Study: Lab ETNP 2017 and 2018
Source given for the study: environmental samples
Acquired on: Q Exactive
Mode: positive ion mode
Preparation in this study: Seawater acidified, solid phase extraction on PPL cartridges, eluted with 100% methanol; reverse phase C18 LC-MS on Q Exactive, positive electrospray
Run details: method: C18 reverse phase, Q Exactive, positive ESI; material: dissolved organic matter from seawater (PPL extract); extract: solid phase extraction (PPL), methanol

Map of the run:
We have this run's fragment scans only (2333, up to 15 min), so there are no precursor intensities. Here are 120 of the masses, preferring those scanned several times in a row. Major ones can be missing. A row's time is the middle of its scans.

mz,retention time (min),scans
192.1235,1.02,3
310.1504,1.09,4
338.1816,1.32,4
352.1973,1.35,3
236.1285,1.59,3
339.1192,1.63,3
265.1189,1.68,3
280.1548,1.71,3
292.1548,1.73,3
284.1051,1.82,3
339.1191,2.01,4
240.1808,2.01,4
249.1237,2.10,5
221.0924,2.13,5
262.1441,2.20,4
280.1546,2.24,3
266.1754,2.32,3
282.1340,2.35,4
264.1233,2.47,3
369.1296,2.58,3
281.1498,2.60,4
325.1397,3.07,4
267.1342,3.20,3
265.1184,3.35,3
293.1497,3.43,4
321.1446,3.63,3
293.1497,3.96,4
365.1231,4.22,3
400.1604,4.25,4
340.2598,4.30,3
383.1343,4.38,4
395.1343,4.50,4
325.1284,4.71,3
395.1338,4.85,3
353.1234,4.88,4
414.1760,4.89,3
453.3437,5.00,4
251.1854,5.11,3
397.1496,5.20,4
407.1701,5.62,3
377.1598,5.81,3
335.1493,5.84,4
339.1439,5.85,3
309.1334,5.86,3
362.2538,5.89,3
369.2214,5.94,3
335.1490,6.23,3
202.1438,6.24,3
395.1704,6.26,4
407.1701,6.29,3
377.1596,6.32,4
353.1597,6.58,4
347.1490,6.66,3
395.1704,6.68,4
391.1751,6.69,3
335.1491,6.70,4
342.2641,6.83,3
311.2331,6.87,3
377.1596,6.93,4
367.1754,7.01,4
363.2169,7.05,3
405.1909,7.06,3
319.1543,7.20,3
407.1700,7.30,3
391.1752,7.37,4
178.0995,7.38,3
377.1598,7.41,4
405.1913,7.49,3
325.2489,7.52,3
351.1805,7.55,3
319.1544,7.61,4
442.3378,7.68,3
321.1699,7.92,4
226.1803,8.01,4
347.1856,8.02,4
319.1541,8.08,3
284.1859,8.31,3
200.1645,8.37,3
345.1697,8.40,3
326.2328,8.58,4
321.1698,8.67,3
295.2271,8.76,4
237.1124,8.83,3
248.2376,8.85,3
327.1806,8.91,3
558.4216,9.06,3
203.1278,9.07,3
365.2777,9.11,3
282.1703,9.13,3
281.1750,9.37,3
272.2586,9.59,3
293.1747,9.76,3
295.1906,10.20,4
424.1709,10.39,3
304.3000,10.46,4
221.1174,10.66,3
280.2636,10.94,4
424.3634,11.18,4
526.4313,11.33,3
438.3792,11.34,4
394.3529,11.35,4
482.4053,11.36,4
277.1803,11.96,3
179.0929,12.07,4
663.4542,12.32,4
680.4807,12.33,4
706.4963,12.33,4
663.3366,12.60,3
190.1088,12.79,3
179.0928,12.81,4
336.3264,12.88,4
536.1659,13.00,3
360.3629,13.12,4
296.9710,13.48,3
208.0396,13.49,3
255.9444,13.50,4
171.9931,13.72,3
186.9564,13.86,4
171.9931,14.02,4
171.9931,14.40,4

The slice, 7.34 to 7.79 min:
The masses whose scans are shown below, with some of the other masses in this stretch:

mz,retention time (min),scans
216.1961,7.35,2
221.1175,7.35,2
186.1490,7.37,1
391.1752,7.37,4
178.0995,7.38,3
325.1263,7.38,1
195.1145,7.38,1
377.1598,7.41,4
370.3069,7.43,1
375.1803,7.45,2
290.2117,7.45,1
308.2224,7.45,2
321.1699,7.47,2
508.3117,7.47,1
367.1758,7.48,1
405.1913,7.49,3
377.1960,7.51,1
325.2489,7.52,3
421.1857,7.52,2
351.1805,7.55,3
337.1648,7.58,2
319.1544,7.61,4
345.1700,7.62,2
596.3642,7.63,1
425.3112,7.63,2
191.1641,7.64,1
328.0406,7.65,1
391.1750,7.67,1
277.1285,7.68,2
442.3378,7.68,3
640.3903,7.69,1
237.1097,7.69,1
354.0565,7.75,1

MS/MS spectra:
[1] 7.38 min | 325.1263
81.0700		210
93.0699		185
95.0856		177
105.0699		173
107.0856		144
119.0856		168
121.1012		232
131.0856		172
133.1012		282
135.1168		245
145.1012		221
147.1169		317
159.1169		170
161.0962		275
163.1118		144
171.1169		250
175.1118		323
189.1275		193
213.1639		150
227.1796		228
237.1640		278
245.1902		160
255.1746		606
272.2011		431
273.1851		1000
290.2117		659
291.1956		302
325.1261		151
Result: Low-mass fragments fit 171.1169 C13H15+, 163.1118 C11H15O+, 159.1169 C12H15+, 147.1169 C11H15+, 145.1012 C11H13+, 135.1168 C10H15+, 133.1012 C10H13+, 131.0856 C10H11+, 121.1012 C9H13+, 119.0856 C9H11+, 107.0856 C8H11+, 105.0699 C8H9+, 95.0856 C7H11+, 93.0699 C7H9+, 81.0700 C6H9+. Formula: undetermined. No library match.

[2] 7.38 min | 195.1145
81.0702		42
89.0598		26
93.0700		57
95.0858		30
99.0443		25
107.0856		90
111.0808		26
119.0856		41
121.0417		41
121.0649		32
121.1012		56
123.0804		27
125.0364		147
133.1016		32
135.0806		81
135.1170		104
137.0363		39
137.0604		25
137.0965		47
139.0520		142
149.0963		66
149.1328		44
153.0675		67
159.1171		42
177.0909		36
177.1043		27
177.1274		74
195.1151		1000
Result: [M+H]+ of C8H19O3P; a weak lead is Octylphosphonic acid, CCCCCCCCP(=O)(O)O or something close to it.

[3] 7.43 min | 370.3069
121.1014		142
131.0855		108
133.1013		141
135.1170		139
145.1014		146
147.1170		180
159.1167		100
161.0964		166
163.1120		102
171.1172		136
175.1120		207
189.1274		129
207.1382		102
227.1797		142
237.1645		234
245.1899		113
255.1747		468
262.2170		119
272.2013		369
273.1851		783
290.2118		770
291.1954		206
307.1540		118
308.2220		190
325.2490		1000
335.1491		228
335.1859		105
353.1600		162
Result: Losses from the precursor: C2H7N to 325.2490. Low-mass fragments fit 163.1120 C11H15O+, 159.1167 C12H15+, 147.1170 C11H15+, 145.1014 C11H13+, 135.1170 C10H15+, 133.1013 C10H13+, 131.0855 C10H11+, 121.1014 C9H13+. Formula: undetermined. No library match.

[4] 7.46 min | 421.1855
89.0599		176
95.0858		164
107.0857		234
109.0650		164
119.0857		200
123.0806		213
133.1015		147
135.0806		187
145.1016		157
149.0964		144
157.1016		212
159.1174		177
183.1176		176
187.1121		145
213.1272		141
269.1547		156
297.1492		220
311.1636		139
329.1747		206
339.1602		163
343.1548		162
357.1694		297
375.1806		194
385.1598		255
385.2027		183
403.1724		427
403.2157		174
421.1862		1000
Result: Ion C22H29O8+, likely [M+H]+ of C22H28O8; structure open.
Assigned peaks:
  89.0599: C4H9O2+
  95.0858: C7H11+
  107.0857: C8H11+
  109.0650: C7H9O+
  119.0857: C9H11+
  123.0806: C8H11O+
  133.1015: C10H13+
  135.0806: C9H11O+
  145.1016: C11H13+
  149.0964: C10H13O+
  157.1016: C12H13+
  159.1174: C12H15+
  183.1176: C14H15+
  187.1121: C13H15O+
  213.1272: C15H17O+
  269.1547: C18H21O2+ loss of C4H8O6
  297.1492: C19H21O3+ loss of C3H8O5
  311.1636: C20H23O3+ loss of C2H6O5
  329.1747: C20H25O4+ loss of C2H4O4
  339.1602: C21H23O4+
  343.1548: C20H23O5+ loss of C2H6O3
  357.1694: C21H25O5+ loss of CH2O2 + H2O
  375.1806: C21H27O6+ loss of CH2O2
  421.1862: C22H29O8+ (precursor)

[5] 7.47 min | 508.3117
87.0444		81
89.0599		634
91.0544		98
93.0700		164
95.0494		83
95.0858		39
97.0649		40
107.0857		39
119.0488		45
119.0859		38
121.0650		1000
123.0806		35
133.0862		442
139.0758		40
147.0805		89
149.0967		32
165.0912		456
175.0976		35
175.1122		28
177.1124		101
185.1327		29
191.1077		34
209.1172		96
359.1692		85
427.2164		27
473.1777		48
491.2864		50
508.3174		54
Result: [M+NH4]+ of C24H42O10, probably OCCOCCOCCOCCOCCOCCOCCOCCOCCOc1ccccc1. Class: Phenol ethers.
Structure candidates for C24H42O10 [M+NH4]+, most likely first:
  OCCOCCOCCOCCOCCOCCOCCOCCOCCOc1ccccc1 0.75
  not listed 0.25
Assigned peaks:
  87.0444: C4H7O2+
  89.0599: C4H9O2+ (piece *CCOCCO)
  91.0544: C7H7+
  93.0700: C7H9+
  95.0494: C6H7O+ (piece *Oc1ccccc1)
  97.0649: C6H9O+
  119.0488: C8H7O+
  121.0650: C8H9O+ (piece *CCOc1ccccc1)
  133.0862: C6H13O3+ (piece *CCOCCOCCO)
  139.0758: C8H11O2+ (piece *OCCOc1ccccc1)
  147.0805: C10H11O+
  165.0912: C10H13O2+ (piece *CCOCCOc1ccccc1)
  177.1124: C8H17O4+ (piece *CCOCCOCCOCCO)
  209.1172: C12H17O3+ (piece *CCOCCOCCOc1ccccc1)
  491.2864: C24H43O10+ loss of NH3
  508.3174: C24H46NO10+ (precursor)

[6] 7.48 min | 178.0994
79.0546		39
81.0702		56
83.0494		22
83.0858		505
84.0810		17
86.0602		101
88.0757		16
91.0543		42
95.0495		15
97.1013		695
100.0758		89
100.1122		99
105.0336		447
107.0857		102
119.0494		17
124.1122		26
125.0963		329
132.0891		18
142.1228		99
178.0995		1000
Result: [M+H]+ of C8H16ClNO; best candidate, uncertain: 8-chlorooctanamide, NC(=O)CCCCCCCCl. Class: Fatty Acyls.
Structure candidates for C8H16ClNO [M+H]+, most likely first:
  8-chlorooctanamide, NC(=O)CCCCCCCCl 0.63
  not listed 0.37
Assigned peaks:
  79.0546: C6H7+
  81.0702: C6H9+
  83.0858: C6H11+ loss of C2H6ClNO
  86.0602: C4H8NO+ loss of C4H9Cl
  97.1013: C7H13+ loss of CH4ClNO
  100.0758: C5H10NO+ loss of C3H7Cl
  100.1122: C6H14N+ loss of C2H3ClO
  142.1228: C8H16NO+ loss of HCl
  178.0995: C8H17ClNO+ (precursor)

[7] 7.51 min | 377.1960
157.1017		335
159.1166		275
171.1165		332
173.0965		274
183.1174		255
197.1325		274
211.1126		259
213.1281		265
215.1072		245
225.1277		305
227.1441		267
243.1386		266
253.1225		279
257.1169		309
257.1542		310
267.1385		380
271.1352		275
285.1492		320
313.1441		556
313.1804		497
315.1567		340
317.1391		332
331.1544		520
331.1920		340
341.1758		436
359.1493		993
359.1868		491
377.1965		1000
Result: Ion C21H29O6+, likely [M+H]+ of C21H28O6; structure open.
Assigned peaks:
  157.1017: C12H13+
  159.1166: C12H15+
  171.1165: C13H15+
  173.0965: C12H13O+
  183.1174: C14H15+ loss of C7H14O6
  197.1325: C15H17+ loss of C6H12O6
  211.1126: C15H15O+ loss of C6H14O5
  213.1281: C15H17O+ loss of C6H12O5
  215.1072: C14H15O2+ loss of C7H14O4
  225.1277: C16H17O+ loss of C5H12O5
  227.1441: C16H19O+ loss of C5H10O5
  243.1386: C16H19O2+ loss of C5H10O4
  257.1169: C16H17O3+ loss of C5H12O3
  257.1542: C17H21O2+ loss of C4H8O4
  267.1385: C18H19O2+
  285.1492: C18H21O3+ loss of C3H8O3
  313.1441: C19H21O4+
  313.1804: C20H25O3+ loss of CH2O2 + H2O
  317.1391: C18H21O5+ loss of C3H8O
  331.1544: C19H23O5+ loss of C2H6O
  341.1758: C21H25O4+ loss of 2 H2O
  359.1868: C21H27O5+ loss of H2O
  377.1965: C21H29O6+ (precursor)

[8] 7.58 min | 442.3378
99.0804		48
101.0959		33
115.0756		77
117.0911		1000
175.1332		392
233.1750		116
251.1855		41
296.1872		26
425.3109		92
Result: [M+NH4]+ of C21H44O8, probably PPG (7), CC(O)COC(C)COC(C)COC(C)COC(C)COC(C)COC(C)CO. Class: Organooxygen compounds.
Structure candidates for C21H44O8 [M+NH4]+, most likely first:
  PPG (7), CC(O)COC(C)COC(C)COC(C)COC(C)COC(C)COC(C)CO 0.75
  CC(O)COCC(C)OCC(C)OCC(C)OCC(C)OCC(C)OCC(C)O 0.04
  not listed 0.21
Assigned peaks:
  99.0804: C6H11O+
  115.0756: C6H11O2+
  117.0911: C6H13O2+
  175.1332: C9H19O3+
  233.1750: C12H25O4+
  251.1855: C12H27O5+ loss of C9H21NO3
  425.3109: C21H45O8+ loss of NH3

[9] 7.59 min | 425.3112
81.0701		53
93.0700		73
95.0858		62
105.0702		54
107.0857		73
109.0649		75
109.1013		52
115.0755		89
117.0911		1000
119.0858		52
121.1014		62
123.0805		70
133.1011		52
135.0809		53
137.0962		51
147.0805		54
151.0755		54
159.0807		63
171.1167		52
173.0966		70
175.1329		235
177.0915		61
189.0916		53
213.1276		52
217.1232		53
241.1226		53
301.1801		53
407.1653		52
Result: Appears at about the same time as scan 8, and together they fit one molecule, C21H44O8, as [M+NH4]+ there and [M+H]+ here. [M+H]+ of C21H44O8; probably PPG (7), CC(O)COC(C)COC(C)COC(C)COC(C)COC(C)COC(C)CO or a near isomer. Class: Organooxygen compounds.
Structure candidates for C21H44O8 [M+H]+, most likely first:
  PPG (7), CC(O)COC(C)COC(C)COC(C)COC(C)COC(C)COC(C)CO 0.28
  CC(O)COCC(C)OCC(C)OCC(C)OCC(C)OCC(C)OCC(C)O 0.05
  OCCCOCCCOCCCOCCCOCCCOCCCOCCCO 0.04
  not listed 0.63
Assigned peaks:
  81.0701: C6H9+
  93.0700: C7H9+
  95.0858: C7H11+
  105.0702: C8H9+
  107.0857: C8H11+
  109.0649: C7H9O+
  109.1013: C8H13+
  115.0755: C6H11O2+
  117.0911: C6H13O2+
  119.0858: C9H11+
  121.1014: C9H13+
  123.0805: C8H11O+
  133.1011: C10H13+
  135.0809: C9H11O+
  137.0962: C9H13O+
  147.0805: C10H11O+
  151.0755: C9H11O2+
  159.0807: C11H11O+
  171.1167: C13H15+
  173.0966: C12H13O+
  175.1329: C9H19O3+
  177.0915: C11H13O2+
  189.0916: C12H13O2+
  213.1276: C15H17O+
  217.1232: C14H17O2+

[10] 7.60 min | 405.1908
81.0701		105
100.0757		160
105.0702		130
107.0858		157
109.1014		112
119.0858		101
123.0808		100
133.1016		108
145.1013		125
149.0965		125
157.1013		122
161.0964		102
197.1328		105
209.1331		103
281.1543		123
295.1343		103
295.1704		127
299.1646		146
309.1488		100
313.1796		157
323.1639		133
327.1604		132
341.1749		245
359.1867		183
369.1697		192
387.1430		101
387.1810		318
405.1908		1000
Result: Ion C22H29O7+, likely [M+H]+ of C22H28O7; structure open.
Assigned peaks:
  81.0701: C6H9+
  105.0702: C8H9+
  107.0858: C8H11+
  109.1014: C8H13+
  119.0858: C9H11+
  123.0808: C8H11O+
  133.1016: C10H13+
  145.1013: C11H13+
  149.0965: C10H13O+
  157.1013: C12H13+
  161.0964: C11H13O+
  197.1328: C15H17+
  209.1331: C16H17+ loss of C6H12O7
  281.1543: C19H21O2+ loss of C3H8O5
  295.1704: C20H23O2+ loss of C2H6O5
  299.1646: C19H23O3+ loss of C3H6O4
  309.1488: C20H21O3+
  313.1796: C20H25O3+ loss of C2H4O4
  323.1639: C21H23O3+
  327.1604: C20H23O4+ loss of C2H6O3
  341.1749: C21H25O4+ loss of CH2O2 + H2O
  359.1867: C21H27O5+ loss of CH2O2
  369.1697: C22H25O5+ loss of 2 H2O
  387.1810: C22H27O6+ loss of H2O
  405.1908: C22H29O7+ (precursor)

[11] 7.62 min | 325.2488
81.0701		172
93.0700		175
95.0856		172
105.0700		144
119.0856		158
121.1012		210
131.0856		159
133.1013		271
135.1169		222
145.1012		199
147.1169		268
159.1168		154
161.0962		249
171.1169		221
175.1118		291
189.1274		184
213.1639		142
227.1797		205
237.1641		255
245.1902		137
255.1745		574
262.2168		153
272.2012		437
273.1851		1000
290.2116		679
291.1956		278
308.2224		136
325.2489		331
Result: Ion C18H33N2O3+, likely [M+H]+ of C18H32N2O3; structure open. A better scan would help confirm this.
Assigned peaks:
  81.0701: C6H9+
  93.0700: C7H9+
  95.0856: C7H11+
  105.0700: C8H9+
  119.0856: C9H11+
  121.1012: C9H13+
  131.0856: C10H11+
  133.1013: C10H13+ loss of C8H20N2O3
  135.1169: C10H15+ loss of C8H18N2O3
  145.1012: C11H13+
  147.1169: C11H15+ loss of C7H18N2O3
  159.1168: C12H15+
  161.0962: C11H13O+
  171.1169: C13H15+
  175.1118: C12H15O+
  213.1639: C16H21+
  227.1797: C17H23+
  245.1902: C17H25O+
  262.2168: C17H28NO+ loss of CH5NO2
  272.2012: C18H26NO+ loss of 2 H2O + NH3
  290.2116: C18H28NO2+ loss of H2O + NH3
  308.2224: C18H30NO3+ loss of NH3
  325.2489: C18H33N2O3+ (precursor)

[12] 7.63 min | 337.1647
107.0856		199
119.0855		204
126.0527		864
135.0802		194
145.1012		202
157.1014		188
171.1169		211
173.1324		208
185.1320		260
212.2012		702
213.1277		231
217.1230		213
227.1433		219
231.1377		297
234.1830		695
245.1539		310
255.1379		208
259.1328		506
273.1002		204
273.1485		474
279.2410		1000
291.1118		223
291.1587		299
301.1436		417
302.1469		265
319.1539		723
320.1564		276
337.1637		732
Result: Ion formula probably C18H25O6+.
Assigned peaks:
  107.0856: C8H11+
  119.0855: C9H11+
  135.0802: C9H11O+
  145.1012: C11H13+ loss of C7H12O6
  157.1014: C12H13+ loss of C6H12O6
  171.1169: C13H15+ loss of C5H10O6
  173.1324: C13H17+ loss of C5H8O6
  185.1320: C14H17+ loss of C4H8O6
  213.1277: C15H17O+ loss of C3H8O5
  217.1230: C14H17O2+ loss of C4H8O4
  227.1433: C16H19O+ loss of C2H6O5
  231.1377: C15H19O2+ loss of C3H6O4
  245.1539: C16H21O2+ loss of C2H4O4
  255.1379: C17H19O2+
  259.1328: C16H19O3+ loss of C2H6O3
  273.1485: C17H21O3+ loss of CH2O2 + H2O
  291.1587: C17H23O4+ loss of CH2O2
  301.1436: C18H21O4+ loss of 2 H2O
  319.1539: C18H23O5+ loss of H2O
  337.1637: C18H25O6+ (precursor)

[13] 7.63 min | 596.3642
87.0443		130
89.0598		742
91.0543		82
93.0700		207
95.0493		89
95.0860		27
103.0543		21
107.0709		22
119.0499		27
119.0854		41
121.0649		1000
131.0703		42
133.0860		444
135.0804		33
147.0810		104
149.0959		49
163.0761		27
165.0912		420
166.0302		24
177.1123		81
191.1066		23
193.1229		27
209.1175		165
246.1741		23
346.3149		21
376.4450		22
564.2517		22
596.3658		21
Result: [M+NH4]+ of C28H50O12, probably OCCOCCOCCOCCOCCOCCOCCOCCOCCOCCOCCOc1ccccc1. Class: Phenol ethers.
Structure candidates for C28H50O12 [M+NH4]+, most likely first:
  OCCOCCOCCOCCOCCOCCOCCOCCOCCOCCOCCOc1ccccc1 0.77
  not listed 0.23
Assigned peaks:
  87.0443: C4H7O2+
  89.0598: C4H9O2+ (piece *CCOCCO)
  91.0543: C7H7+
  93.0700: C7H9+
  95.0493: C6H7O+ (piece *Oc1ccccc1)
  119.0854: C9H11+
  121.0649: C8H9O+ (piece *CCOc1ccccc1)
  131.0703: C6H11O3+
  133.0860: C6H13O3+ (piece *CCOCCOCCO)
  147.0810: C10H11O+
  149.0959: C10H13O+
  165.0912: C10H13O2+ (piece *CCOCCOc1ccccc1)
  177.1123: C8H17O4+ (piece *CCOCCOCCOCCO)
  209.1175: C12H17O3+ (piece *CCOCCOCCOc1ccccc1)
  596.3658: C28H54NO12+ (precursor)

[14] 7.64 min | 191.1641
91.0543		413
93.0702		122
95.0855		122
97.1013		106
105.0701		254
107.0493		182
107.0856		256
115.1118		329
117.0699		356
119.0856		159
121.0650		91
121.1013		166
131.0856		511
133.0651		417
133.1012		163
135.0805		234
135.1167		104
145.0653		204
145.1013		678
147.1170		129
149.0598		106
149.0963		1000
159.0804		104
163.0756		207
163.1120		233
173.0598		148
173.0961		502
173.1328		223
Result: Ion C10H23O3+, likely [M+H]+ of C10H22O3; structure open. Some main peaks are unassigned, so the spectrum may be mixed.

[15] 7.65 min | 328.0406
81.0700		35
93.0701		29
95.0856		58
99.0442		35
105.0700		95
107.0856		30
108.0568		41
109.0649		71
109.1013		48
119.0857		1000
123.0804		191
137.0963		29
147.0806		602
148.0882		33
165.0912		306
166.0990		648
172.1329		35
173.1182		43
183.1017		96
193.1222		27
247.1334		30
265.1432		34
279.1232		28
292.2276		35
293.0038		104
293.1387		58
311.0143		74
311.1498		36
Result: Losses from the precursor: H2O + NH3 to 293.0038. Low-mass fragments fit 123.0804 C8H11O+, 119.0857 C9H11+, 109.0649 C7H9O+, 105.0700 C8H9+, 95.0856 C7H11+. Candidate ion formulas, none certain: C14H15ClNO4S+ 0.38. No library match.

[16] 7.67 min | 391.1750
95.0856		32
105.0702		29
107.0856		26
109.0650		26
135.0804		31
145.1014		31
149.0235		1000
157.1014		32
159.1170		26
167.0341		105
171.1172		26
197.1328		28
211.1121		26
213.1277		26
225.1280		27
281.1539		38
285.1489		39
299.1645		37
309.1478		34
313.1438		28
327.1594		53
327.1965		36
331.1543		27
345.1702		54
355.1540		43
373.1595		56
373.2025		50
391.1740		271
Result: Ion C21H27O7+, likely [M+H]+ of C21H26O7; structure open.
Assigned peaks:
  149.0235: C8H5O3+
  167.0341: C8H7O4+
  327.1594: C20H23O4+ loss of CH2O2 + H2O
  345.1702: C20H25O5+ loss of CH2O2
  355.1540: C21H23O5+ loss of 2 H2O
  391.1740: C21H27O7+ (precursor)

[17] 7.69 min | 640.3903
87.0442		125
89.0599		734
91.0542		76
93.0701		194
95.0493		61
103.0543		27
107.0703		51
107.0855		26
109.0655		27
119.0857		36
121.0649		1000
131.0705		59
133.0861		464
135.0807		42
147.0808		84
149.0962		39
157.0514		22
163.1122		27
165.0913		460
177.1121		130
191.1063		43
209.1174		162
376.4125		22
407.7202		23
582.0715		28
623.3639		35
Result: [M+NH4]+ of C30H54O13, probably OCCOCCOCCOCCOCCOCCOCCOCCOCCOCCOCCOCCOc1ccccc1. Class: Phenol ethers.
Structure candidates for C30H54O13 [M+NH4]+, most likely first:
  OCCOCCOCCOCCOCCOCCOCCOCCOCCOCCOCCOCCOc1ccccc1 0.75
  not listed 0.25
Assigned peaks:
  87.0442: C4H7O2+
  89.0599: C4H9O2+ (piece *CCOCCO)
  91.0542: C7H7+
  93.0701: C7H9+
  95.0493: C6H7O+ (piece *Oc1ccccc1)
  107.0703: C4H11O3+ (piece *OCCOCCO)
  121.0649: C8H9O+ (piece *CCOc1ccccc1)
  131.0705: C6H11O3+
  133.0861: C6H13O3+ (piece *CCOCCOCCO)
  135.0807: C9H11O+
  147.0808: C10H11O+
  165.0913: C10H13O2+ (piece *CCOCCOc1ccccc1)
  177.1121: C8H17O4+ (piece *CCOCCOCCOCCO)
  191.1063: C12H15O2+
  209.1174: C12H17O3+ (piece *CCOCCOCCOc1ccccc1)

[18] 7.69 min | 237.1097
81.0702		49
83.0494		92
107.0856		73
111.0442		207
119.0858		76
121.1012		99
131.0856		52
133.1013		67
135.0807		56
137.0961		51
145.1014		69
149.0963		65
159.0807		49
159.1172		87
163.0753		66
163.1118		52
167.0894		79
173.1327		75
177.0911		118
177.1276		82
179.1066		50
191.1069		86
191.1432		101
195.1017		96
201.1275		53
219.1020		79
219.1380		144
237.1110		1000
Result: Ion C11H18NaO4+, likely [M+Na]+ of C11H18O4; structure open. A better scan would help confirm this.
Assigned peaks:
  81.0702: C6H9+ loss of C5H9NaO4
  83.0494: C5H7O+ loss of C6H11NaO3
  107.0856: C8H11+ loss of C3H7NaO4
  111.0442: C6H7O2+ loss of C5H11NaO2
  119.0858: C9H11+
  121.1012: C9H13+ loss of C2H5NaO4
  131.0856: C10H11+
  133.1013: C10H13+
  135.0807: C9H11O+
  137.0961: C9H13O+ loss of C2H5NaO3
  145.1014: C11H13+
  149.0963: C10H13O+
  159.0807: C11H11O+
  163.0753: C10H11O2+
  163.1118: C11H15O+
  177.0911: C11H13O2+
  179.1066: C11H15O2+
  195.1017: C11H15O3+
  237.1110: C11H18NaO4+ (precursor)

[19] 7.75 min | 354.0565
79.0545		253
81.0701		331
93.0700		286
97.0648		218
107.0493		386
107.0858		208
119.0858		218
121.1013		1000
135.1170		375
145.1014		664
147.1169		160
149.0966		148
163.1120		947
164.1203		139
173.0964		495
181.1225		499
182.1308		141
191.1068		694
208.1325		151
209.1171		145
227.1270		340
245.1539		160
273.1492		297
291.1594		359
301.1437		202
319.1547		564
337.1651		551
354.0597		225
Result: Low-mass fragments fit 149.0966 C10H13O+, 147.1169 C11H15+, 145.1014 C11H13+, 135.1170 C10H15+, 121.1013 C9H13+, 119.0858 C9H11+, 107.0858 C8H11+, 107.0493 C7H7O+, 97.0648 C6H9O+, 93.0700 C7H9+, 81.0701 C6H9+, 79.0545 C6H7+. Candidate ion formulas, none certain: C9H18NNaO10P+ 0.35; C16H17ClNO4S+ 0.09. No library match.

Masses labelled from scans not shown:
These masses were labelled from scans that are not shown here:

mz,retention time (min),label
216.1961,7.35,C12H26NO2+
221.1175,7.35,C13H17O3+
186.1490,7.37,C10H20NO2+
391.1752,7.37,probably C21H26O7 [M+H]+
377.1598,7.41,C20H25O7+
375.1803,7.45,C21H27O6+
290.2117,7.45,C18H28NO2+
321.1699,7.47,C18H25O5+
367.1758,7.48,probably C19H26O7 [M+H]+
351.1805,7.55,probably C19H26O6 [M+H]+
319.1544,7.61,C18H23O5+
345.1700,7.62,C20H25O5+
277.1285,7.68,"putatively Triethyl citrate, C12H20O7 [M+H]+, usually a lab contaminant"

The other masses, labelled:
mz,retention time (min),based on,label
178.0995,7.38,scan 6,"tentatively 8-chlorooctanamide, C8H16ClNO [M+H]+"
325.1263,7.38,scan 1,unlabelled
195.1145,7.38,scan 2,"tentatively Octylphosphonic acid or an isomer, C8H19O3P [M+H]+, usually a lab contaminant"
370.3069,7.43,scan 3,unlabelled
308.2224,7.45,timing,probably [M+H-NH3]+ of the molecule that gives 325.2489 (C18H32N2O3)
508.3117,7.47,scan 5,"likely OCCOCCOCCOCCOCCOCCOCCOCCOCCOc1ccccc1, C24H42O10 [M+NH4]+, usually a lab contaminant"
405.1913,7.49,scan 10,probably C22H28O7 [M+H]+
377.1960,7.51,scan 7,probably C21H28O6 [M+H]+
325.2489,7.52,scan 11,probably C18H32N2O3 [M+H]+
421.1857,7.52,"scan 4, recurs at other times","probably C22H28O8 [M+H]+ (perhaps background, or a peak's tail)"
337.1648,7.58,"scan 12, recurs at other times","tentatively C18H25O6+ (perhaps background, or a peak's tail)"
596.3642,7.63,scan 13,"likely OCCOCCOCCOCCOCCOCCOCCOCCOCCOCCOCCOc1ccccc1, C28H50O12 [M+NH4]+, usually a lab contaminant"
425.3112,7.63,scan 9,"likely PPG (7) or an isomer, C21H44O8 [M+H]+, usually a lab contaminant"
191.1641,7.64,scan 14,probably C10H22O3 [M+H]+ (the spectrum may be mixed)
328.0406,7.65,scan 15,unlabelled
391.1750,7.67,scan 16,probably C21H26O7 [M+H]+
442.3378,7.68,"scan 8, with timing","probably [M+NH4]+ of the molecule that gives 425.3112 (likely PPG (7) or an isomer), usually a lab contaminant"
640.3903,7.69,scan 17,"likely OCCOCCOCCOCCOCCOCCOCCOCCOCCOCCOCCOCCOc1ccccc1, C30H54O13 [M+NH4]+, usually a lab contaminant"
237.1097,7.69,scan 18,probably C11H18O4 [M+Na]+
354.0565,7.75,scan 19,unlabelled

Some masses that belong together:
- At 7.52 min, 2 masses probably come from one molecule, C18H32N2O3: 325.2489 [M+H]+ and 308.2224 [M+H-NH3]+.
- At 7.63 min, 2 masses probably come from one molecule, likely PPG (7) or an isomer (C21H44O8), usually a lab contaminant: 425.3112 [M+H]+ and 442.3378 [M+NH4]+.